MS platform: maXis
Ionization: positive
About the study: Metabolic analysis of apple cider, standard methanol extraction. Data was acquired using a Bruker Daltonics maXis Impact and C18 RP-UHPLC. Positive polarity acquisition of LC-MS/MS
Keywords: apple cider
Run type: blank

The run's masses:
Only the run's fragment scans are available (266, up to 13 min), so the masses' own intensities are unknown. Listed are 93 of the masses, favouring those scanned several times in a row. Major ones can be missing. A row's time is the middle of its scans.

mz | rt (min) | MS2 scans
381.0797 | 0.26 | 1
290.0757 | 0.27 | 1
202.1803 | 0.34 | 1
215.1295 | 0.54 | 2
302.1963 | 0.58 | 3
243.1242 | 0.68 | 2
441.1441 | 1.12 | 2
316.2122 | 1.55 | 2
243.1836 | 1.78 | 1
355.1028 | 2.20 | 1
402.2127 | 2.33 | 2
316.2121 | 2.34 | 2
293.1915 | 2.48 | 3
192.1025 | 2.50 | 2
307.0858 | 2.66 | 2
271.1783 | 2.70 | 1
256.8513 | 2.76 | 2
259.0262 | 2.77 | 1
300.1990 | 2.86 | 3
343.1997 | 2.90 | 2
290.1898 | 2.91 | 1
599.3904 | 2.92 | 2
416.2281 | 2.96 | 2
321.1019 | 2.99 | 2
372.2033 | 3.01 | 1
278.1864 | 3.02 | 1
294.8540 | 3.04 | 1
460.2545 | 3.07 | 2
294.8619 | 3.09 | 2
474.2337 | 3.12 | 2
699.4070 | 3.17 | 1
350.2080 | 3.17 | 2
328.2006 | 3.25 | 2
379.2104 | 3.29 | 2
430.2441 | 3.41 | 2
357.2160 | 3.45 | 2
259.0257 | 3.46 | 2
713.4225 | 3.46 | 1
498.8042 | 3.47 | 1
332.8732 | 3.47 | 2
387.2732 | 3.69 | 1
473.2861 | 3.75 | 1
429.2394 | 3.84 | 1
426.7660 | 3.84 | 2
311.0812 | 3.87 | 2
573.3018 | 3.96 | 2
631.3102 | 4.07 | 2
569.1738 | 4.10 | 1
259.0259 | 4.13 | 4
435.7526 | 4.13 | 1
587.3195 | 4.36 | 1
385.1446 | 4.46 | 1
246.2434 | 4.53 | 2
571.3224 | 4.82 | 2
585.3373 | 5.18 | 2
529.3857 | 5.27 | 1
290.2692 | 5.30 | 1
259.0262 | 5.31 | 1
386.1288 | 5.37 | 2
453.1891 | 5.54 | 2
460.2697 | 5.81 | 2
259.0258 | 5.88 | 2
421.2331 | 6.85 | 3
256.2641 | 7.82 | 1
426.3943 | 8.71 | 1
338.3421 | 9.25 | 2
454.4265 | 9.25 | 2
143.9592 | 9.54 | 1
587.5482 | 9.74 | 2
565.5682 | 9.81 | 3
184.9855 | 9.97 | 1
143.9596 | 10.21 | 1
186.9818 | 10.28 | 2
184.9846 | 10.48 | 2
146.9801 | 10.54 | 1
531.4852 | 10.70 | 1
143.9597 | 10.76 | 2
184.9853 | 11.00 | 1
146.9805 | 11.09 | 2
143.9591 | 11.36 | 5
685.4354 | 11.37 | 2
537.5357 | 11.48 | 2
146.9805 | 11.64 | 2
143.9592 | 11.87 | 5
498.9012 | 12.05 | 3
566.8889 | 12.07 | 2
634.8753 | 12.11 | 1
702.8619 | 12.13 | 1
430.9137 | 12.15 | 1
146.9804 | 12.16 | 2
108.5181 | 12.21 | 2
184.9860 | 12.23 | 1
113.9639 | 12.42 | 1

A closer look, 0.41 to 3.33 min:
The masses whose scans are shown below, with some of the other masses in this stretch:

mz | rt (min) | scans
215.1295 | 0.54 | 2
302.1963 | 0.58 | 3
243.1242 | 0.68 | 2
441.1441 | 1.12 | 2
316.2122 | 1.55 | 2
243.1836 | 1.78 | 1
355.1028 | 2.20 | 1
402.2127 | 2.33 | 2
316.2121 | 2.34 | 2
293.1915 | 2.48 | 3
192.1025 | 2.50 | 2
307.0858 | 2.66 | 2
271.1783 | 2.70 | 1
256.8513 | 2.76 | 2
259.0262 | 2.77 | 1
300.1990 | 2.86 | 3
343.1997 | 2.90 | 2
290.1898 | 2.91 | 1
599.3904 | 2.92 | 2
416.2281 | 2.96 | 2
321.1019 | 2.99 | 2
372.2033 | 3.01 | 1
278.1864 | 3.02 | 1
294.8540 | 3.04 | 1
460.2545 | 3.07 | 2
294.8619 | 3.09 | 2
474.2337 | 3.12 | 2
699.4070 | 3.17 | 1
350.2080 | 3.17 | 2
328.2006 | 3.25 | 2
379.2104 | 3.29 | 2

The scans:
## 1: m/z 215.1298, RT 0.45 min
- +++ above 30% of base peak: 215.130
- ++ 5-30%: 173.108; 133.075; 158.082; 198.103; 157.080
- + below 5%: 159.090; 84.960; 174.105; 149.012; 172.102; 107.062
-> Likely formula C12H14N4 ([M+H]+, ion C12H15N4+). A better scan would help confirm this.
Peak formulas, by exact mass:
215.130 = C12H15N4+ (precursor)
198.103 = C12H12N3+ (NH3 lost)
173.108 = C11H13N2+ (CH2N2 lost)
133.075 = C8H9N2+ (C4H6N2 lost)

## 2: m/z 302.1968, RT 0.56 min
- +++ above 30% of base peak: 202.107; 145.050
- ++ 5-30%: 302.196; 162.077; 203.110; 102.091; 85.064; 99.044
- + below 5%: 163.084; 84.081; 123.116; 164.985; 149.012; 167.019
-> [M+H]+ of C15H27NO5, probably CC1(C)CC(O)CC(C)(C)N1CCOC(=O)CCC(=O)O.
Peak formulas, by exact mass:
302.196 = C15H28NO5+ (precursor)
202.107 = C9H16NO4+ (C6H12O lost)
162.077 = C6H12NO4+ (C9H16O lost)
145.050 = C6H9O4+ (C9H19NO lost)
102.091 = C5H12NO+
99.044 = C5H7O2+
85.064 = C5H9O+
84.081 = C5H10N+ tetrahydropyridinium (piperidine type)
Possible structures for C15H27NO5 [M+H]+ (probability):
CC1(C)CC(O)CC(C)(C)N1CCOC(=O)CCC(=O)O 0.72
other 0.28

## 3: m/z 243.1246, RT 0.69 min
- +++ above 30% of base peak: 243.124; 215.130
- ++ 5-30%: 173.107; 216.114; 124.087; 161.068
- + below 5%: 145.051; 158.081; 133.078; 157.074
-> Formula candidates: C13H15N4O+, score 0.53. If right, neutral C13H14N4O, [M+H]+. Assuming C13H15N4O+: assigned ions: 216.114 C12H14N3O+, 215.130 C12H15N4+, 173.107 C11H13N2+, 145.051 C7H5N4+, 124.087 C6H10N3+. Losses from the precursor: HCN to 216.114, CO to 215.130.

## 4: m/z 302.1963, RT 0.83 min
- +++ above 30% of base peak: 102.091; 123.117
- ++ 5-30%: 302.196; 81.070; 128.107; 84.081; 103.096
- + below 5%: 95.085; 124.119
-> Tentatively CC1(C)CC(OC(=O)CCC(=O)O)CC(C)(C)N1CCO (C15H27NO5, [M+H]+).
Peak formulas, by exact mass:
302.196 = C15H28NO5+ (precursor)
128.107 = C7H14NO+ (C8H14O4 lost)
123.117 = C9H15+ (C6H13NO5 lost)
102.091 = C5H12NO+
84.081 = C5H10N+
81.070 = C6H9+
Possible structures for C15H27NO5 [M+H]+ (probability):
CC1(C)CC(OC(=O)CCC(=O)O)CC(C)(C)N1CCO 0.66
CC1(C)CC(O)CC(C)(C)N1CCOC(=O)CCC(=O)O 0.05
CCON1C(C)(C)CC(OC(=O)CCC(=O)O)CC1(C)C 0.04
CC(O)N1C(C)(C)CC(OC(=O)CCC(=O)O)CC1(C)C 0.03
other 0.22

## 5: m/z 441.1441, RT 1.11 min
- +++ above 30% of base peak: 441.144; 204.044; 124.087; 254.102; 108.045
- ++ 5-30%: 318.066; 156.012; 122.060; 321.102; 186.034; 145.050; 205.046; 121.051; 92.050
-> [M+H]+ of C18H24N4O7S, probably Cc1cc(C)nc(NS(=O)(=O)c2ccc(NC3OC(CO)C(O)C(O)C3O)cc2)n1. Likely class: Benzene and substituted derivatives.
Peak formulas, by exact mass:
441.144 = C18H25N4O7S+ (precursor)
318.066 = C12H16NO7S+ (C6H9N3 lost)
156.012 = C6H6NO2S+
124.087 = C6H10N3+
122.060 = C7H8NO+
108.045 = C6H6NO+
92.050 = C6H6N+
Possible structures for C18H24N4O7S [M+H]+ (probability):
Cc1cc(C)nc(NS(=O)(=O)c2ccc(NC3OC(CO)C(O)C(O)C3O)cc2)n1 0.76
other 0.24

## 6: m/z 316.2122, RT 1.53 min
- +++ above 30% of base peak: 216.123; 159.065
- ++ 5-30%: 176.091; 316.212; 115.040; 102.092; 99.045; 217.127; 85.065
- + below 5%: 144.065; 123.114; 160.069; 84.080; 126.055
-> Tentatively COC(=O)CCC(=O)OCCN1C(C)(C)CC(O)CC1(C)C (C16H29NO5, [M+H]+).
Peak formulas, by exact mass:
316.212 = C16H30NO5+ (precursor)
216.123 = C10H18NO4+ (C6H12O lost)
176.091 = C7H14NO4+ (C9H16O lost)
159.065 = C7H11O4+ (C9H19NO lost)
144.065 = C6H10NO3+ (C10H20O2 lost)
115.040 = C5H7O3+
102.092 = C5H12NO+
99.045 = C5H7O2+
85.065 = C5H9O+
Possible structures for C16H29NO5 [M+H]+ (probability):
COC(=O)CCC(=O)OCCN1C(C)(C)CC(O)CC1(C)C 0.65
C=C(CC(=O)OC)OOCCN1C(C)(C)CC(O)CC1(C)C 0.06
COC(=O)CCC(=O)OCCN1C(C)(C)CCC(O)C1(C)C 0.03
other 0.26

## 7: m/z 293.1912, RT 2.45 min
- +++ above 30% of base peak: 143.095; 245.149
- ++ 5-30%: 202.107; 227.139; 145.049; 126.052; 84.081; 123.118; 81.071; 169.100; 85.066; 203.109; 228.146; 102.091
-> By mass alone: 123.118 C9H15+, 84.081 C5H10N+, 81.071 C6H9+.

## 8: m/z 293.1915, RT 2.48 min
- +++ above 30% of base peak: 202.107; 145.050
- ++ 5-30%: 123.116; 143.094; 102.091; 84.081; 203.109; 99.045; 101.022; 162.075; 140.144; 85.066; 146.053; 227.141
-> By mass alone: 140.144 C9H18N+, 85.066 C5H9O+, 84.081 C5H10N+.

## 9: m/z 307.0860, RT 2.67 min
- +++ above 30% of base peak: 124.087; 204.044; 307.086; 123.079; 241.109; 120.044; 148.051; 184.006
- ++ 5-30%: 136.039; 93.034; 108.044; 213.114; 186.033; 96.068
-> [M+H]+ of C13H14N4O3S, probably Cc1cc(C)nc(NS(=O)(=O)c2ccc(NC=O)cc2)n1. Likely class: Benzene and substituted derivatives.
Peak formulas, by exact mass:
307.086 = C13H15N4O3S+ (precursor)
241.109 = C13H13N4O+ (H2O2S lost)
213.114 = C12H13N4+ (CH2O3S lost)
204.044 = C6H10N3O3S+ (C7H5N lost)
186.033 = C6H8N3O2S+ (C7H7NO lost)
184.006 = C7H6NO3S+ (C6H9N3 lost)
148.051 = C7H6N3O+ (C6H9NO2S lost)
136.039 = C7H6NO2+ (C6H9N3OS lost)
124.087 = C6H10N3+ (C7H5NO3S lost)
120.044 = C7H6NO+ (C6H9N3O2S lost)
108.044 = C6H6NO+ (C7H9N3O2S lost)
93.034 = C6H5O+
Possible structures for C13H14N4O3S [M+H]+ (probability):
Cc1cc(C)nc(NS(=O)(=O)c2ccc(NC=O)cc2)n1 0.73
other 0.27

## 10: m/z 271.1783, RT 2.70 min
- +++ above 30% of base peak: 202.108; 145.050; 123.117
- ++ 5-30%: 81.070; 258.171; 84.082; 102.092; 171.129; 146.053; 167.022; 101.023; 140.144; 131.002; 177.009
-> By mass alone: 140.144 C9H18N+, 123.117 C9H15+, 84.082 C5H10N+, 81.070 C6H9+.

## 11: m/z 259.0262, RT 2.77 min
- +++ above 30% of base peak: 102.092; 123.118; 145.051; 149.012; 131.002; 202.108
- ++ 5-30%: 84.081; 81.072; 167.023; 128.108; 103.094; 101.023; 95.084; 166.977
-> Reads as metal adduct ion. A better scan would help confirm this.

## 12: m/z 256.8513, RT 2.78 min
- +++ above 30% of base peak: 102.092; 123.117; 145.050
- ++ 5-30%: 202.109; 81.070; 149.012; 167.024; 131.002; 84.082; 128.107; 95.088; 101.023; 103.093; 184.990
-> No confident match or formula.

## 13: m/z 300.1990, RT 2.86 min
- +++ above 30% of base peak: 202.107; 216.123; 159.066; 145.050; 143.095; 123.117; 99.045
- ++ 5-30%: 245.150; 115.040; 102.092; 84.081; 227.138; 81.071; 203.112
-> By mass alone: 123.117 C9H15+, 84.081 C5H10N+, 81.071 C6H9+. Commonly read as 84.081 (lysine or pipecolate immonium), though other structures fit.

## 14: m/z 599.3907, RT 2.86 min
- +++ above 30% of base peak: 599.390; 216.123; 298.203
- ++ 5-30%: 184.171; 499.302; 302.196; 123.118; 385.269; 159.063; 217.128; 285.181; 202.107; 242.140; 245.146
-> Tentative composition C31H55N2O9+.
Peak formulas, by exact mass:
599.390 = C31H55N2O9+ (precursor)
385.269 = C20H37N2O5+
302.196 = C15H28NO5+
298.203 = C16H28NO4+
285.181 = C14H25N2O4+
242.140 = C12H20NO4+
216.123 = C10H18NO4+
202.107 = C9H16NO4+
184.171 = C11H22NO+
123.118 = C9H15+

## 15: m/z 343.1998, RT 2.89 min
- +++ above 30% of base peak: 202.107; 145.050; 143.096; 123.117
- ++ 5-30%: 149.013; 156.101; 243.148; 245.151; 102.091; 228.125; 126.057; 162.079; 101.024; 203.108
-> By mass alone: 123.117 C9H15+, 101.024 C4H5O3+.

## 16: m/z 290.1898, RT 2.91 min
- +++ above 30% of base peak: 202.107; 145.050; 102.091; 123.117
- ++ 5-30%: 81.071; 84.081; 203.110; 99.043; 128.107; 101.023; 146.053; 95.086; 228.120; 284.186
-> By mass alone: 123.117 C9H15+, 95.086 C7H11+, 84.081 C5H10N+, 81.071 C6H9+.

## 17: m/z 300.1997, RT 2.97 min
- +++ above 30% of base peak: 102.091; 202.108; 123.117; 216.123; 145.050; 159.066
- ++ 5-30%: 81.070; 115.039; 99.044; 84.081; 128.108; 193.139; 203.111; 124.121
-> Probably not a sample metabolite as such: magnesium adduct ion, MgC12H31NO4Na+.

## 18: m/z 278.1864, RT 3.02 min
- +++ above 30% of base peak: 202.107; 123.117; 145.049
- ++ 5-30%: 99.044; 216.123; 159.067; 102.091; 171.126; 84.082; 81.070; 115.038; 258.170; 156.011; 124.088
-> Tentative composition C15H24N3O2+. A better scan would help confirm this.

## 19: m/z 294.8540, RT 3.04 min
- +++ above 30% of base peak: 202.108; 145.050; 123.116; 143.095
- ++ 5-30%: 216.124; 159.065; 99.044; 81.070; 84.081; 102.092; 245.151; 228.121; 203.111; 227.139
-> By mass alone: 84.081 C5H10N+, 81.070 C6H9+. Commonly read as 84.081 (lysine or pipecolate immonium), though other structures fit.

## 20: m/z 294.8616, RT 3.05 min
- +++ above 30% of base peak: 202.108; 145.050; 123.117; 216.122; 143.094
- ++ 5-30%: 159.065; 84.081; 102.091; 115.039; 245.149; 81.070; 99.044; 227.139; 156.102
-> By mass alone: 84.081 C5H10N+, 81.070 C6H9+. Commonly read as 84.081 (lysine or pipecolate immonium), though other structures fit.

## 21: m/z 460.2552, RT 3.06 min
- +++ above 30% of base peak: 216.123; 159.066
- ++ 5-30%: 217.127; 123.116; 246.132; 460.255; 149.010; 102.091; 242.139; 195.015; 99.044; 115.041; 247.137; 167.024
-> Tentative composition C22H38NO9+.
Peak formulas, by exact mass:
460.255 = C22H38NO9+ (precursor)
242.139 = C12H20NO4+
216.123 = C10H18NO4+
195.015 = C5H7O8+
159.066 = C7H11O4+
123.116 = C9H15+
102.091 = C5H12NO+
99.044 = C5H7O2+

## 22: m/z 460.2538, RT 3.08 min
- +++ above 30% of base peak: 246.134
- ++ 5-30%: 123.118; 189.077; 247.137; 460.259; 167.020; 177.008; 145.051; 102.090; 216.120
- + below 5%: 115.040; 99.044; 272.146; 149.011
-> Tentative composition C22H38NO9+. A better scan would help confirm this.
Peak formulas, by exact mass:
460.259 = C22H38NO9+ (precursor)
246.134 = C11H20NO5+
189.077 = C8H13O5+
167.020 = C4H7O7+
145.051 = C6H9O4+
123.118 = C9H15+
115.040 = C5H7O3+
99.044 = C5H7O2+

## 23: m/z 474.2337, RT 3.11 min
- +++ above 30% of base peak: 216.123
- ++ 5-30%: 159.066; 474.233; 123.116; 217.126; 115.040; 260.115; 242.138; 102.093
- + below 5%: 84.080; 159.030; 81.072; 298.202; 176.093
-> Tentative composition C22H36NO10+.
Peak formulas, by exact mass:
474.233 = C22H36NO10+ (precursor)
260.115 = C11H18NO6+
242.138 = C12H20NO4+
216.123 = C10H18NO4+
159.066 = C7H11O4+
123.116 = C9H15+
115.040 = C5H7O3+
102.093 = C5H12NO+

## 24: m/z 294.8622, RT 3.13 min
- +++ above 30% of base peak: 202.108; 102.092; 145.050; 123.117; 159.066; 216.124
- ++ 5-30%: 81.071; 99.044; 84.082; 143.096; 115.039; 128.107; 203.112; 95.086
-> By mass alone: 84.082 C5H10N+, 81.071 C6H9+. Commonly read as 84.082 (lysine or pipecolate immonium), though other structures fit.

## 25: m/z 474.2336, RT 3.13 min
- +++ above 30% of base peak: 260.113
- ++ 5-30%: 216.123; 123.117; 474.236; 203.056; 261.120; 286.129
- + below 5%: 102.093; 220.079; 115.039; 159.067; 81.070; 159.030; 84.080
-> Tentative composition C22H36NO10+.
Peak formulas, by exact mass:
474.236 = C22H36NO10+ (precursor)
286.129 = C13H20NO6+ (C9H16O4 lost)
260.113 = C11H18NO6+
216.123 = C10H18NO4+
203.056 = C8H11O6+
123.117 = C9H15+

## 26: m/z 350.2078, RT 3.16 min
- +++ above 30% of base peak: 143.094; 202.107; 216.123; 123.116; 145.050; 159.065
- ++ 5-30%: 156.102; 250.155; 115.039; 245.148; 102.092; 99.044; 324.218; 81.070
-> Likely formula C18H27N3O4 ([M+H]+, ion C18H28N3O4+). A better scan would help confirm this.
Peak formulas, by exact mass:
250.155 = C13H20N3O2+ (C5H8O2 lost)
245.148 = C11H21N2O4+ (C7H7N lost)
216.123 = C10H18NO4+ (C8H10N2 lost)
202.107 = C9H16NO4+ (C9H12N2 lost)
159.065 = C7H11O4+ (C11H17N3 lost)
156.102 = C8H14NO2+ (C10H14N2O2 lost)
145.050 = C6H9O4+
123.116 = C9H15+
115.039 = C5H7O3+
102.092 = C5H12NO+
99.044 = C5H7O2+
81.070 = C6H9+

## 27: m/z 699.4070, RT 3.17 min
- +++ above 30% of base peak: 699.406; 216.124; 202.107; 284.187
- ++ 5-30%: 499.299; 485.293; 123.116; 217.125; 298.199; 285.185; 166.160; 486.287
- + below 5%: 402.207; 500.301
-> Elutes with scan 26, and the two masses fit one molecule, C18H27N3O4, as [M+H]+ there and [2M+H]+ here. So this ion is probably C36H55N6O8+.
Peak formulas, by exact mass:
699.406 = C36H55N6O8+ (precursor)
499.299 = C25H43N2O8+
486.287 = C28H40NO6+
485.293 = C29H41O6+
402.207 = C26H28NO3+
298.199 = C11H28N3O6+
285.185 = C19H25O2+
166.160 = C11H20N+
123.116 = C9H15+

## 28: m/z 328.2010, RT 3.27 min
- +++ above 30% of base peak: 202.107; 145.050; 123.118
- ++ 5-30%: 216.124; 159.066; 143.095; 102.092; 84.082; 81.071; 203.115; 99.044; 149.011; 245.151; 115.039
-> By mass alone: 123.118 C9H15+, 115.039 C5H7O3+, 84.082 C5H10N+. Commonly read as 84.082 (lysine or pipecolate immonium), though other structures fit.

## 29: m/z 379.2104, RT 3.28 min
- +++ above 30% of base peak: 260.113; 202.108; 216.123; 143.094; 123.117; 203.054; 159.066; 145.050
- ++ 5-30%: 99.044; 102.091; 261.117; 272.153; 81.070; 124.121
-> By mass alone: 123.117 C9H15+, 81.070 C6H9+.

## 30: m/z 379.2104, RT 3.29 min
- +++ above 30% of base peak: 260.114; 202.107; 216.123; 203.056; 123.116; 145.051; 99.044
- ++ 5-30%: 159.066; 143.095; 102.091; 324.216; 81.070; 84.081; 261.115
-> By mass alone: 84.081 C5H10N+, 81.070 C6H9+.

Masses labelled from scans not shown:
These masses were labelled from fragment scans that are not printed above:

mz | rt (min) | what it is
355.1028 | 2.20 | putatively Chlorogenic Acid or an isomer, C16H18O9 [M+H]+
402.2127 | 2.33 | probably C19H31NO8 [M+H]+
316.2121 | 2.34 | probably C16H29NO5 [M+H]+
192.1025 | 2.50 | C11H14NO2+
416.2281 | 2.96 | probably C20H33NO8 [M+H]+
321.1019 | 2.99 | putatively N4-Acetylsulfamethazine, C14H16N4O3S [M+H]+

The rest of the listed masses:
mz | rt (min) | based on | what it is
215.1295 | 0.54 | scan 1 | probably C12H14N4 [M+H]+
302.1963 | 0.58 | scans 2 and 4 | likely CC1(C)CC(O)CC(C)(C)N1CCOC(=O)CCC(=O)O, C15H27NO5 [M+H]+, usually a lab contaminant
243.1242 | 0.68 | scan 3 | unlabelled
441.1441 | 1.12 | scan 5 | likely Cc1cc(C)nc(NS(=O)(=O)c2ccc(NC3OC(CO)C(O)C(O)C3O)cc2)n1, C18H24N4O7S [M+H]+
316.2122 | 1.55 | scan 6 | tentatively COC(=O)CCC(=O)OCCN1C(C)(C)CC(O)CC1(C)C, C16H29NO5 [M+H]+, usually a lab contaminant
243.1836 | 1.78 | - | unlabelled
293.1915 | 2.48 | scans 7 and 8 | unlabelled
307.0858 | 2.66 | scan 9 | likely Cc1cc(C)nc(NS(=O)(=O)c2ccc(NC=O)cc2)n1, C13H14N4O3S [M+H]+
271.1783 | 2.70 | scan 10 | unlabelled
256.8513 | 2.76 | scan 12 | unlabelled
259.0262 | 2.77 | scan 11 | probably a metal adduct ion
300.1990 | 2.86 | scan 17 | probably a magnesium adduct ion
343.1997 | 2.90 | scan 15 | unlabelled
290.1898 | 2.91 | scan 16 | unlabelled
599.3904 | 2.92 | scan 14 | tentatively C31H55N2O9+
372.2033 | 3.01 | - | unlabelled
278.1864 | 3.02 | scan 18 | tentatively C15H24N3O2+
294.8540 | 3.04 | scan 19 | unlabelled
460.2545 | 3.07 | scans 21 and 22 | tentatively C22H38NO9+
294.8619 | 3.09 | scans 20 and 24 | unlabelled
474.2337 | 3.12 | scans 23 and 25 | tentatively C22H36NO10+
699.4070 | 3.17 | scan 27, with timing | probably [2M+H]+ of the molecule that gives 350.2080 (C18H27N3O4)
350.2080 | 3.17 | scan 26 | probably C18H27N3O4 [M+H]+
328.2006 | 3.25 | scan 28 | unlabelled
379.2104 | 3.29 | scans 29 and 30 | unlabelled

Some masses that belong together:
- At 3.17 min, 2 masses probably come from one molecule, C18H27N3O4: 350.2080 [M+H]+ and 699.4070 [2M+H]+.